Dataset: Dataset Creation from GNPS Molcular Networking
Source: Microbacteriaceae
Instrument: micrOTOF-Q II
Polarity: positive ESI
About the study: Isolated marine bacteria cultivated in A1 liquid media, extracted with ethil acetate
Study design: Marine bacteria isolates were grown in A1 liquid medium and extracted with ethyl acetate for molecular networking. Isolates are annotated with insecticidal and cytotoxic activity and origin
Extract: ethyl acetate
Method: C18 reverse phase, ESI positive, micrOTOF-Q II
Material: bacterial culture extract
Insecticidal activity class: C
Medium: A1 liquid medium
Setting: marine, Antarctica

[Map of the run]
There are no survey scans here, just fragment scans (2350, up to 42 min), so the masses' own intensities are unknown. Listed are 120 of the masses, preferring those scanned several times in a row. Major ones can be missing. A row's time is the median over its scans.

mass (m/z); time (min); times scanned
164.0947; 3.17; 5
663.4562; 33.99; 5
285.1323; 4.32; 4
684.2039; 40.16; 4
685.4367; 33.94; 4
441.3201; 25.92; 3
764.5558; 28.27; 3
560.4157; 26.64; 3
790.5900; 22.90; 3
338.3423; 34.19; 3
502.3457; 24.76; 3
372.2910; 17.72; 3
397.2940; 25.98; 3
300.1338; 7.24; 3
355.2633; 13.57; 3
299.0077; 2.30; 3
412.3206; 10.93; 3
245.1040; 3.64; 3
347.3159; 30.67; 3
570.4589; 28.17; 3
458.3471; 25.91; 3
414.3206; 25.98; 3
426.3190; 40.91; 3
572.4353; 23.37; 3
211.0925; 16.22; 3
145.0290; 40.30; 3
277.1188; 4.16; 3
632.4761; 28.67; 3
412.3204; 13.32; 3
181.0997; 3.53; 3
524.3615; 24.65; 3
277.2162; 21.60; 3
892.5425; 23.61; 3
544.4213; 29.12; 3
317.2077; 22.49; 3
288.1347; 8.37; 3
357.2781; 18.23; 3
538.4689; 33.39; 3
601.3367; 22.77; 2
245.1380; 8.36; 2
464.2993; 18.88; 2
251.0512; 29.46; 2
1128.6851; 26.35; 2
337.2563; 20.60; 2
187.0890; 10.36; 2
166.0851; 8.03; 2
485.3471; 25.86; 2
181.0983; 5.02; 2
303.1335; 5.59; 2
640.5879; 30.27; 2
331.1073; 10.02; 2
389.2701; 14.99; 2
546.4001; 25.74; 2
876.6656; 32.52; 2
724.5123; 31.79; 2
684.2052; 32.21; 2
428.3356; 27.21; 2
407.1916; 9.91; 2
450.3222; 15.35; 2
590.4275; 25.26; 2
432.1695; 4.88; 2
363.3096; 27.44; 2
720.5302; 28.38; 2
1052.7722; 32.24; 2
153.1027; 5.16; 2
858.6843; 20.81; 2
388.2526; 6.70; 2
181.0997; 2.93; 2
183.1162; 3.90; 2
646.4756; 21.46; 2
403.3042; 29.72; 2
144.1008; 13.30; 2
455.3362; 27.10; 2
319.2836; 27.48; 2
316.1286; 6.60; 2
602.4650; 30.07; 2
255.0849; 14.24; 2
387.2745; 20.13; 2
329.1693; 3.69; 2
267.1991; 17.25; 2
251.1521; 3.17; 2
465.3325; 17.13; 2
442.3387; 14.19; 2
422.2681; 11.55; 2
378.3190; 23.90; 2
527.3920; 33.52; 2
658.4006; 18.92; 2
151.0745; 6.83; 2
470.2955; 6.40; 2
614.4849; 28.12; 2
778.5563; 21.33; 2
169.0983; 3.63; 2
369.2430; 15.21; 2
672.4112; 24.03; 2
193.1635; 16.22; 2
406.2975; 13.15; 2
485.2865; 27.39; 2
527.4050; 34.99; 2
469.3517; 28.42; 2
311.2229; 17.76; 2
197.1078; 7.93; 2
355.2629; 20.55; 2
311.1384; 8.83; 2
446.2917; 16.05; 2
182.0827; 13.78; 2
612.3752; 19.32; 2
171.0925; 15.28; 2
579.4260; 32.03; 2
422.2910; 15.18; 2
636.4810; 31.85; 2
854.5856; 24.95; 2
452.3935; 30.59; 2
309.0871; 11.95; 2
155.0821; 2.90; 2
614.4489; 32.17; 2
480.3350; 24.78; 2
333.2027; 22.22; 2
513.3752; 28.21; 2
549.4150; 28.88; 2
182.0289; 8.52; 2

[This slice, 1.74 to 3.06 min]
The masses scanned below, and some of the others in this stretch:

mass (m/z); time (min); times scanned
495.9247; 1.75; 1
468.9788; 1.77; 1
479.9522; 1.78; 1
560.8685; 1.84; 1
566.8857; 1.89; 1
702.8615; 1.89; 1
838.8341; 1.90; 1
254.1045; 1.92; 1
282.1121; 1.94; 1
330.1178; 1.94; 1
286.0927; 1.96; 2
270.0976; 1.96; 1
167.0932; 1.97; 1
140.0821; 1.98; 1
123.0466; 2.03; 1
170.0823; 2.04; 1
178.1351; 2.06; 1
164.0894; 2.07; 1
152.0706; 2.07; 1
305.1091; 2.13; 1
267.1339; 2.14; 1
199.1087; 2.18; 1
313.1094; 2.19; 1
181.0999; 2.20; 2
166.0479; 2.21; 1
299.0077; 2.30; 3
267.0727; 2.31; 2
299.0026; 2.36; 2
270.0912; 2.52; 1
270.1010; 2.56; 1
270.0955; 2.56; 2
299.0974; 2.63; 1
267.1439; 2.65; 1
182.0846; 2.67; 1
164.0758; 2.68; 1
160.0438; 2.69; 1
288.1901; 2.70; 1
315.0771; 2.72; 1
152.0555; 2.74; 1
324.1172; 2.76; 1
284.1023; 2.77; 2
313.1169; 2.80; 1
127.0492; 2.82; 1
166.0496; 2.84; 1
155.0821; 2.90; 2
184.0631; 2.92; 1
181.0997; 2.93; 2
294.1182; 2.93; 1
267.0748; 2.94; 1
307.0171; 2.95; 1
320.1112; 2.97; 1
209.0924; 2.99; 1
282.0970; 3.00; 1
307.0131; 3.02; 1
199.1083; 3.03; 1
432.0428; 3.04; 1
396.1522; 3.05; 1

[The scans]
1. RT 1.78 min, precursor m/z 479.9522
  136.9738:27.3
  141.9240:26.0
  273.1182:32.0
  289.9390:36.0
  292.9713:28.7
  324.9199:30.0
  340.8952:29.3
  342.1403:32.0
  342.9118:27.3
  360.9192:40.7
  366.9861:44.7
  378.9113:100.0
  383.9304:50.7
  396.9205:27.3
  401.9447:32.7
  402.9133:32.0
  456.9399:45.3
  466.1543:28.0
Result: Likely inorganic or metal-containing ion.

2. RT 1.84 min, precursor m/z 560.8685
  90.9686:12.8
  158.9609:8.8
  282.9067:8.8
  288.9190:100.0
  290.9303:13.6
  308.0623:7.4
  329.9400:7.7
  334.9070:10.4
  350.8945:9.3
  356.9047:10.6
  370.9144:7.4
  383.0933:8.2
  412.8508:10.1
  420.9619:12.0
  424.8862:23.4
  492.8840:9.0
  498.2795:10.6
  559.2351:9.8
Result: Likely inorganic or metal-containing ion.

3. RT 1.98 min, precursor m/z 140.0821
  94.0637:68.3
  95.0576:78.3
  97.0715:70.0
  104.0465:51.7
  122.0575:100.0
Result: Likely formula C6H9N3O ([M+H]+, ion C6H10N3O+). Some main peaks are unassigned, so the spectrum may be mixed.

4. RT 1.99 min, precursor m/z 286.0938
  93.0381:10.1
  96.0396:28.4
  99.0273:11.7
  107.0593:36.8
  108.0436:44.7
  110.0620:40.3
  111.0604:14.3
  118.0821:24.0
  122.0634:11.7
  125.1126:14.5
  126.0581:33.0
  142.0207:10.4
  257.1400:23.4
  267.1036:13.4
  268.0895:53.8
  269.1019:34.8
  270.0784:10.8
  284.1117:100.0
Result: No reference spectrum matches. No confident formula. Precursor loses C6H8O6 to 110.0620. Fragments with one fitting formula: 107.0593 C6H7N2+.

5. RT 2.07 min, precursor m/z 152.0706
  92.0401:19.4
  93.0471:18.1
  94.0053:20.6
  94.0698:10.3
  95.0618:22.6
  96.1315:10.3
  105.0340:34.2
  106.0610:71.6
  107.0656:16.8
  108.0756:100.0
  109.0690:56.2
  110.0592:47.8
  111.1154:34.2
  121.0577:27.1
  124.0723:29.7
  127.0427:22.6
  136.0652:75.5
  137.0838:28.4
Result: Likely formula C8H9NO2 ([M+H]+, ion C8H10NO2+). Some main peaks are unassigned, so the spectrum may be mixed.

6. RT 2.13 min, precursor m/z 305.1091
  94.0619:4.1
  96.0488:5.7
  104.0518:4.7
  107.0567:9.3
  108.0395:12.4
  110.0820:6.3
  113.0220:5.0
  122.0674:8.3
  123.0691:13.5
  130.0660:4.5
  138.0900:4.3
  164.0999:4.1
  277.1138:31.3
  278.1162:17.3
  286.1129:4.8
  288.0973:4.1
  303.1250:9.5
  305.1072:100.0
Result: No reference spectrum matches. No confident formula. Fragments with one fitting formula: 113.0220 C5H5O3+.

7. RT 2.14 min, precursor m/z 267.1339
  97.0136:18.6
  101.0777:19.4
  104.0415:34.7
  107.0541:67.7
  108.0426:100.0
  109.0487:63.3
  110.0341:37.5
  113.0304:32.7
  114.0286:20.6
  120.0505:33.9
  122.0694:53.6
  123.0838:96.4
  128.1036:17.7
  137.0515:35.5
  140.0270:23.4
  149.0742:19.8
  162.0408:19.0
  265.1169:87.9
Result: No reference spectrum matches. No confident formula. Fragments with one fitting formula: 109.0487 C3H9O4+.

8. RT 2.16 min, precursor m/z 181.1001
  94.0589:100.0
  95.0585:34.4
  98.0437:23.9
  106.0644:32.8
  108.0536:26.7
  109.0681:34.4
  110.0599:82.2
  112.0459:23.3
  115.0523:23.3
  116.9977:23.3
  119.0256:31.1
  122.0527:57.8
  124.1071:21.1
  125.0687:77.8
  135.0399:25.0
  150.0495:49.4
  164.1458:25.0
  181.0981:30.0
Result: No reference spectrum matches. No confident formula.

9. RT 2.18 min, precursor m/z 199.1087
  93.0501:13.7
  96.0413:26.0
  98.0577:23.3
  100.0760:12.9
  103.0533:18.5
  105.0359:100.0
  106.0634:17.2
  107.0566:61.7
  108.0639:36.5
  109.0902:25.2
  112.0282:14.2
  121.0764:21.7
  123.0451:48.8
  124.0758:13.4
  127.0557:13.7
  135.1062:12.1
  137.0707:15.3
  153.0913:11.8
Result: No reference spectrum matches. No confident formula. Precursor loses C2H5NO2 to 124.0758. Fragments with one fitting formula: 137.0707 C7H9N2O+, 124.0758 C7H10NO+, 103.0533 C8H7+, 100.0760 C5H10NO+.

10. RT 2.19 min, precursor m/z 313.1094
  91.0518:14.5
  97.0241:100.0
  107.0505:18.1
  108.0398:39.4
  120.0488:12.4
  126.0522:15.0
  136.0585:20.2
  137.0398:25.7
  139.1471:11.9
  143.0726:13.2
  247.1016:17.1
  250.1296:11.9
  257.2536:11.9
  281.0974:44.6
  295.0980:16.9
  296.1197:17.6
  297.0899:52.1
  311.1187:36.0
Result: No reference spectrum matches. No confident formula. Precursor loses H2O to 295.0980. Fragments with one fitting formula: 139.1471 C10H19+.

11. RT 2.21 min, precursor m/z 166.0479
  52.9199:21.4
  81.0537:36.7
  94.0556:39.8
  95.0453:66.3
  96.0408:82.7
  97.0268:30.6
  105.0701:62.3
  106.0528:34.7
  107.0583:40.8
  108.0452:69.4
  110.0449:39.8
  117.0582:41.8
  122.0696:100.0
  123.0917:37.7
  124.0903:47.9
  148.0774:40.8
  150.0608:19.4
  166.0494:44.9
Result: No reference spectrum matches. No confident formula.

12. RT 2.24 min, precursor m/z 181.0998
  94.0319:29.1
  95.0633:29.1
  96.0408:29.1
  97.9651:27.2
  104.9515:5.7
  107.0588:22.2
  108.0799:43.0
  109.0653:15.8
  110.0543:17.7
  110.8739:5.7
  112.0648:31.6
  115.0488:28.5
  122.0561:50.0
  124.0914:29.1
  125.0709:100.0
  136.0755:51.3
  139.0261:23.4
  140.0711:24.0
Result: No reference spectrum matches. No confident formula.

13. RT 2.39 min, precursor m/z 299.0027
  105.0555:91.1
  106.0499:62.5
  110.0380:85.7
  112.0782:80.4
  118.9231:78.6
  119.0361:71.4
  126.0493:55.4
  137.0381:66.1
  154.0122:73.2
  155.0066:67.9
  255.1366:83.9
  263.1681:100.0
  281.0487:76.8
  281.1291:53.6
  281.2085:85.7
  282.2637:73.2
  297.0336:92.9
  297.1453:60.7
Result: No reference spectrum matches. No confident formula.

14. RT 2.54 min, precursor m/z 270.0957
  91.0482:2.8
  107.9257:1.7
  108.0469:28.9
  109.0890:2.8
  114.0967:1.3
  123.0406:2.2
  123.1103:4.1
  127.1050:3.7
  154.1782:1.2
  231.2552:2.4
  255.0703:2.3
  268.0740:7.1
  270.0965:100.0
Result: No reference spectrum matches. Tentative formulas, best first: C16H16NOS+, score 0.23.

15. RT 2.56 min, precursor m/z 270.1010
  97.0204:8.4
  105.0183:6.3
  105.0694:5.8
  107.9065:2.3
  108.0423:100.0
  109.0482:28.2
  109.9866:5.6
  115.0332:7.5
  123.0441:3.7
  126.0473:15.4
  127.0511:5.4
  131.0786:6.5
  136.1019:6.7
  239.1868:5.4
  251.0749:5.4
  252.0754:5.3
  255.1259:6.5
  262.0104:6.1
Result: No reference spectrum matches. No confident formula. Fragments with one fitting formula: 105.0694 C8H9+, 105.0183 C3H5O4+.

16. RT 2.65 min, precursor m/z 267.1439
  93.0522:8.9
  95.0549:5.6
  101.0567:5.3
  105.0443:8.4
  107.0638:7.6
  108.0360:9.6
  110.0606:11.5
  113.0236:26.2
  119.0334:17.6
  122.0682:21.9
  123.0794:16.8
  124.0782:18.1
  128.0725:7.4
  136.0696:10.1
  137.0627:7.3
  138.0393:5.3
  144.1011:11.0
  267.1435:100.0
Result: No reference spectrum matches. No confident formula. Fragments with one fitting formula: 105.0443 C6H5N2+.

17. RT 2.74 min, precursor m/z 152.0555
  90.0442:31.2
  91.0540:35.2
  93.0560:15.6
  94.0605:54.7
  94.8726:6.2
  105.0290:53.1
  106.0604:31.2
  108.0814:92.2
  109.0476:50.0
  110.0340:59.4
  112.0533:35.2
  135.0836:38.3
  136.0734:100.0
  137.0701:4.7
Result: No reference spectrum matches. No confident formula. Fragments with one fitting formula: 110.0340 C4H4N3O+.

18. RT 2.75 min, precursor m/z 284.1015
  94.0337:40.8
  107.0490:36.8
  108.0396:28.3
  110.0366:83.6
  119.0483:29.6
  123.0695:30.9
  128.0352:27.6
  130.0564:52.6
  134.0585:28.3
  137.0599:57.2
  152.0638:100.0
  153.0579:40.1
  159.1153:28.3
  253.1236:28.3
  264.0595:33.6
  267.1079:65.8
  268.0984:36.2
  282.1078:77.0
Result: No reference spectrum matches. No confident formula. Fragments with one fitting formula: 159.1153 C12H15+, 137.0599 C8H9O2+, 107.0490 C7H7O+.

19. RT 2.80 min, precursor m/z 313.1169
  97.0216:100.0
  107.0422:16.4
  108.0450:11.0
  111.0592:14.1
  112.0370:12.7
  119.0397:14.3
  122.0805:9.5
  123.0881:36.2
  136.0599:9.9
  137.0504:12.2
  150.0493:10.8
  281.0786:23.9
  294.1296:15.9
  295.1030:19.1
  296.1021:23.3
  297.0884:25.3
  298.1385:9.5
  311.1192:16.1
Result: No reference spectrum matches. No confident formula. Fragments with one fitting formula: 122.0805 C4H12NO3+.

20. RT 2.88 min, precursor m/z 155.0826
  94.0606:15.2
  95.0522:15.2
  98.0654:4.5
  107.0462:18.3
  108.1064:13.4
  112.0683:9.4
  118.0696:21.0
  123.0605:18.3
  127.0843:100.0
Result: Ion formula probably C7H11N2O2+. A better scan would help confirm this. Some main peaks are unassigned, so the spectrum may be mixed.

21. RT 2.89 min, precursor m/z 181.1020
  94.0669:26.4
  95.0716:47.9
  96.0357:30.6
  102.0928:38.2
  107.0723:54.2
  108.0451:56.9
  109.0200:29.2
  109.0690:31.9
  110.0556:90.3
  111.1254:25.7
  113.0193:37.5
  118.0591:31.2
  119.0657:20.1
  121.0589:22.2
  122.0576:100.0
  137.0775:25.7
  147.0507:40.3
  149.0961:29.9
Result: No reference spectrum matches. No confident formula.

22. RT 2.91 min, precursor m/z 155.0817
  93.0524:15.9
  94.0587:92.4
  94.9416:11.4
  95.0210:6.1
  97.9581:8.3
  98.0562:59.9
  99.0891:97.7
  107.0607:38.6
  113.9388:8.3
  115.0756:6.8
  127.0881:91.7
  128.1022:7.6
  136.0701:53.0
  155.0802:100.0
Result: Ion formula probably C7H11N2O2+. Some main peaks are unassigned, so the spectrum may be mixed.

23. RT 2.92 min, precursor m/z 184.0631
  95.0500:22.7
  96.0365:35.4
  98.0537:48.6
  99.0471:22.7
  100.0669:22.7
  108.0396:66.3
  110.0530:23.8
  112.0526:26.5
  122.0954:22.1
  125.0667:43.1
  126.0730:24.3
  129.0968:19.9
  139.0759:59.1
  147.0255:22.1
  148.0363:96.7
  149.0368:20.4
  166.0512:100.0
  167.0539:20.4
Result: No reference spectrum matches. No confident formula. Precursor loses H2O to 166.0512.

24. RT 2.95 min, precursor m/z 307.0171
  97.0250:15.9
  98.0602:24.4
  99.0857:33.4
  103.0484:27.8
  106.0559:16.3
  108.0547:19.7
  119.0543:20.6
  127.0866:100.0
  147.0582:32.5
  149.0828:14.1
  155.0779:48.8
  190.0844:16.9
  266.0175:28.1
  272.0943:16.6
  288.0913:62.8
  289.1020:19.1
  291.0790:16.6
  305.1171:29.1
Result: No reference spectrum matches. No confident formula. Fragments with one fitting formula: 98.0602 C5H8NO+.

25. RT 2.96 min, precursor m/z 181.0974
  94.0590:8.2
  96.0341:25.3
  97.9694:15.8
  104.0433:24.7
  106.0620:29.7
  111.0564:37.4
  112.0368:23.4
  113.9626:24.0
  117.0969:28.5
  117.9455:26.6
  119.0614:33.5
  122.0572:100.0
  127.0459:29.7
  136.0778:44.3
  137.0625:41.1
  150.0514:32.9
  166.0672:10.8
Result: Ion formula probably C9H13N2O2+. Some main peaks are unassigned, so the spectrum may be mixed.

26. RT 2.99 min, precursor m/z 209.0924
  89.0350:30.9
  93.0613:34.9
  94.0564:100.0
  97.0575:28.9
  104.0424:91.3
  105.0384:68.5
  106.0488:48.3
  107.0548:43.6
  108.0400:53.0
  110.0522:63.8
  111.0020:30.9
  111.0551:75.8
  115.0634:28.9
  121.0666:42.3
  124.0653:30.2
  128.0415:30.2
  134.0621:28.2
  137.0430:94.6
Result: Ion formula probably C10H13N2O3+. Some main peaks are unassigned, so the spectrum may be mixed.

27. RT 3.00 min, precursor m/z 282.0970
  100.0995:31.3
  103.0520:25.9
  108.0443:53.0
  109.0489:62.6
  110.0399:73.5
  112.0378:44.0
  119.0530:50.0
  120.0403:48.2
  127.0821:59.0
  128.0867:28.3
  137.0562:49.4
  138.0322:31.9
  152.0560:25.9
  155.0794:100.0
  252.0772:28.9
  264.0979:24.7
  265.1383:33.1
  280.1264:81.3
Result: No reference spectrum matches. No confident formula. Fragments with one fitting formula: 109.0489 C3H9O4+, 108.0443 C6H6NO+.

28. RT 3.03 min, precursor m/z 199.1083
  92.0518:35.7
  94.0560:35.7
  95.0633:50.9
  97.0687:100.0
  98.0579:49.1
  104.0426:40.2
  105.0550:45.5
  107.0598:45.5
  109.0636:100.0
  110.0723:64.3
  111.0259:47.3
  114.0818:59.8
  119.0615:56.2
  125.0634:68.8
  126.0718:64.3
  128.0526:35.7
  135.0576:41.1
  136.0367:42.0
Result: Likely formula C9H14N2O3 ([M+H]+, ion C9H15N2O3+). Some main peaks are unassigned, so the spectrum may be mixed.

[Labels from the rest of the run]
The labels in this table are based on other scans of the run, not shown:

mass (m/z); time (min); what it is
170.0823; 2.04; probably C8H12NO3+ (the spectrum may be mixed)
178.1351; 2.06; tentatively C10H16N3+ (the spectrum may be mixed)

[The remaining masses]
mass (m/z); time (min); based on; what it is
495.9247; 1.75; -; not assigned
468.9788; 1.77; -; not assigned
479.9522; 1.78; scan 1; probably an inorganic or metal-containing ion
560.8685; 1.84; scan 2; probably an inorganic or metal-containing ion
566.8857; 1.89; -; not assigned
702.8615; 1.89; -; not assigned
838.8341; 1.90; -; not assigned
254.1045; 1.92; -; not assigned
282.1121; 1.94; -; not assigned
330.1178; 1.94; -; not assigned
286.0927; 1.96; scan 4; not assigned
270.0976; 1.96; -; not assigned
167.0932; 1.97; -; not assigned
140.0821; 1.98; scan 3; probably C6H9N3O [M+H]+ (the spectrum may be mixed)
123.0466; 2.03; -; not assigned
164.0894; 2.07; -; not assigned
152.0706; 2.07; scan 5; probably C8H9NO2 [M+H]+ (the spectrum may be mixed)
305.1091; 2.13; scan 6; not assigned
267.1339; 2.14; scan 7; not assigned
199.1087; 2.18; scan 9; not assigned
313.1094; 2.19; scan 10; not assigned
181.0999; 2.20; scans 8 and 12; not assigned
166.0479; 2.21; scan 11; not assigned
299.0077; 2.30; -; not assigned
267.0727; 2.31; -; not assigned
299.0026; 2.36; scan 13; not assigned
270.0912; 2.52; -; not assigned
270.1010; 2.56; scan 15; not assigned
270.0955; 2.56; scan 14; not assigned
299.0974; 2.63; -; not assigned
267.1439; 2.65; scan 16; not assigned
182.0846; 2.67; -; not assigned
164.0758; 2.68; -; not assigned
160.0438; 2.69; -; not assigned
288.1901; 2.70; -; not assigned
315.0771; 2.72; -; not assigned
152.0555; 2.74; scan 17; not assigned
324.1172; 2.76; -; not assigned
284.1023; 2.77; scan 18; not assigned
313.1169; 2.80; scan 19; not assigned
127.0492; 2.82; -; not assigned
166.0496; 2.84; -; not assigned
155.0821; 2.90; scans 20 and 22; tentatively C7H11N2O2+ (the spectrum may be mixed)
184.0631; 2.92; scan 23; not assigned
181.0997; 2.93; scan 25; tentatively C9H13N2O2+ (the spectrum may be mixed)
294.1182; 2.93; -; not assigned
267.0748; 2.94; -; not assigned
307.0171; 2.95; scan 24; not assigned
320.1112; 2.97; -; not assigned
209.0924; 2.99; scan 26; tentatively C10H13N2O3+ (the spectrum may be mixed)
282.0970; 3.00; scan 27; not assigned
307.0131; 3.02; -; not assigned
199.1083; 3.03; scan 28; probably C9H14N2O3 [M+H]+ (the spectrum may be mixed)
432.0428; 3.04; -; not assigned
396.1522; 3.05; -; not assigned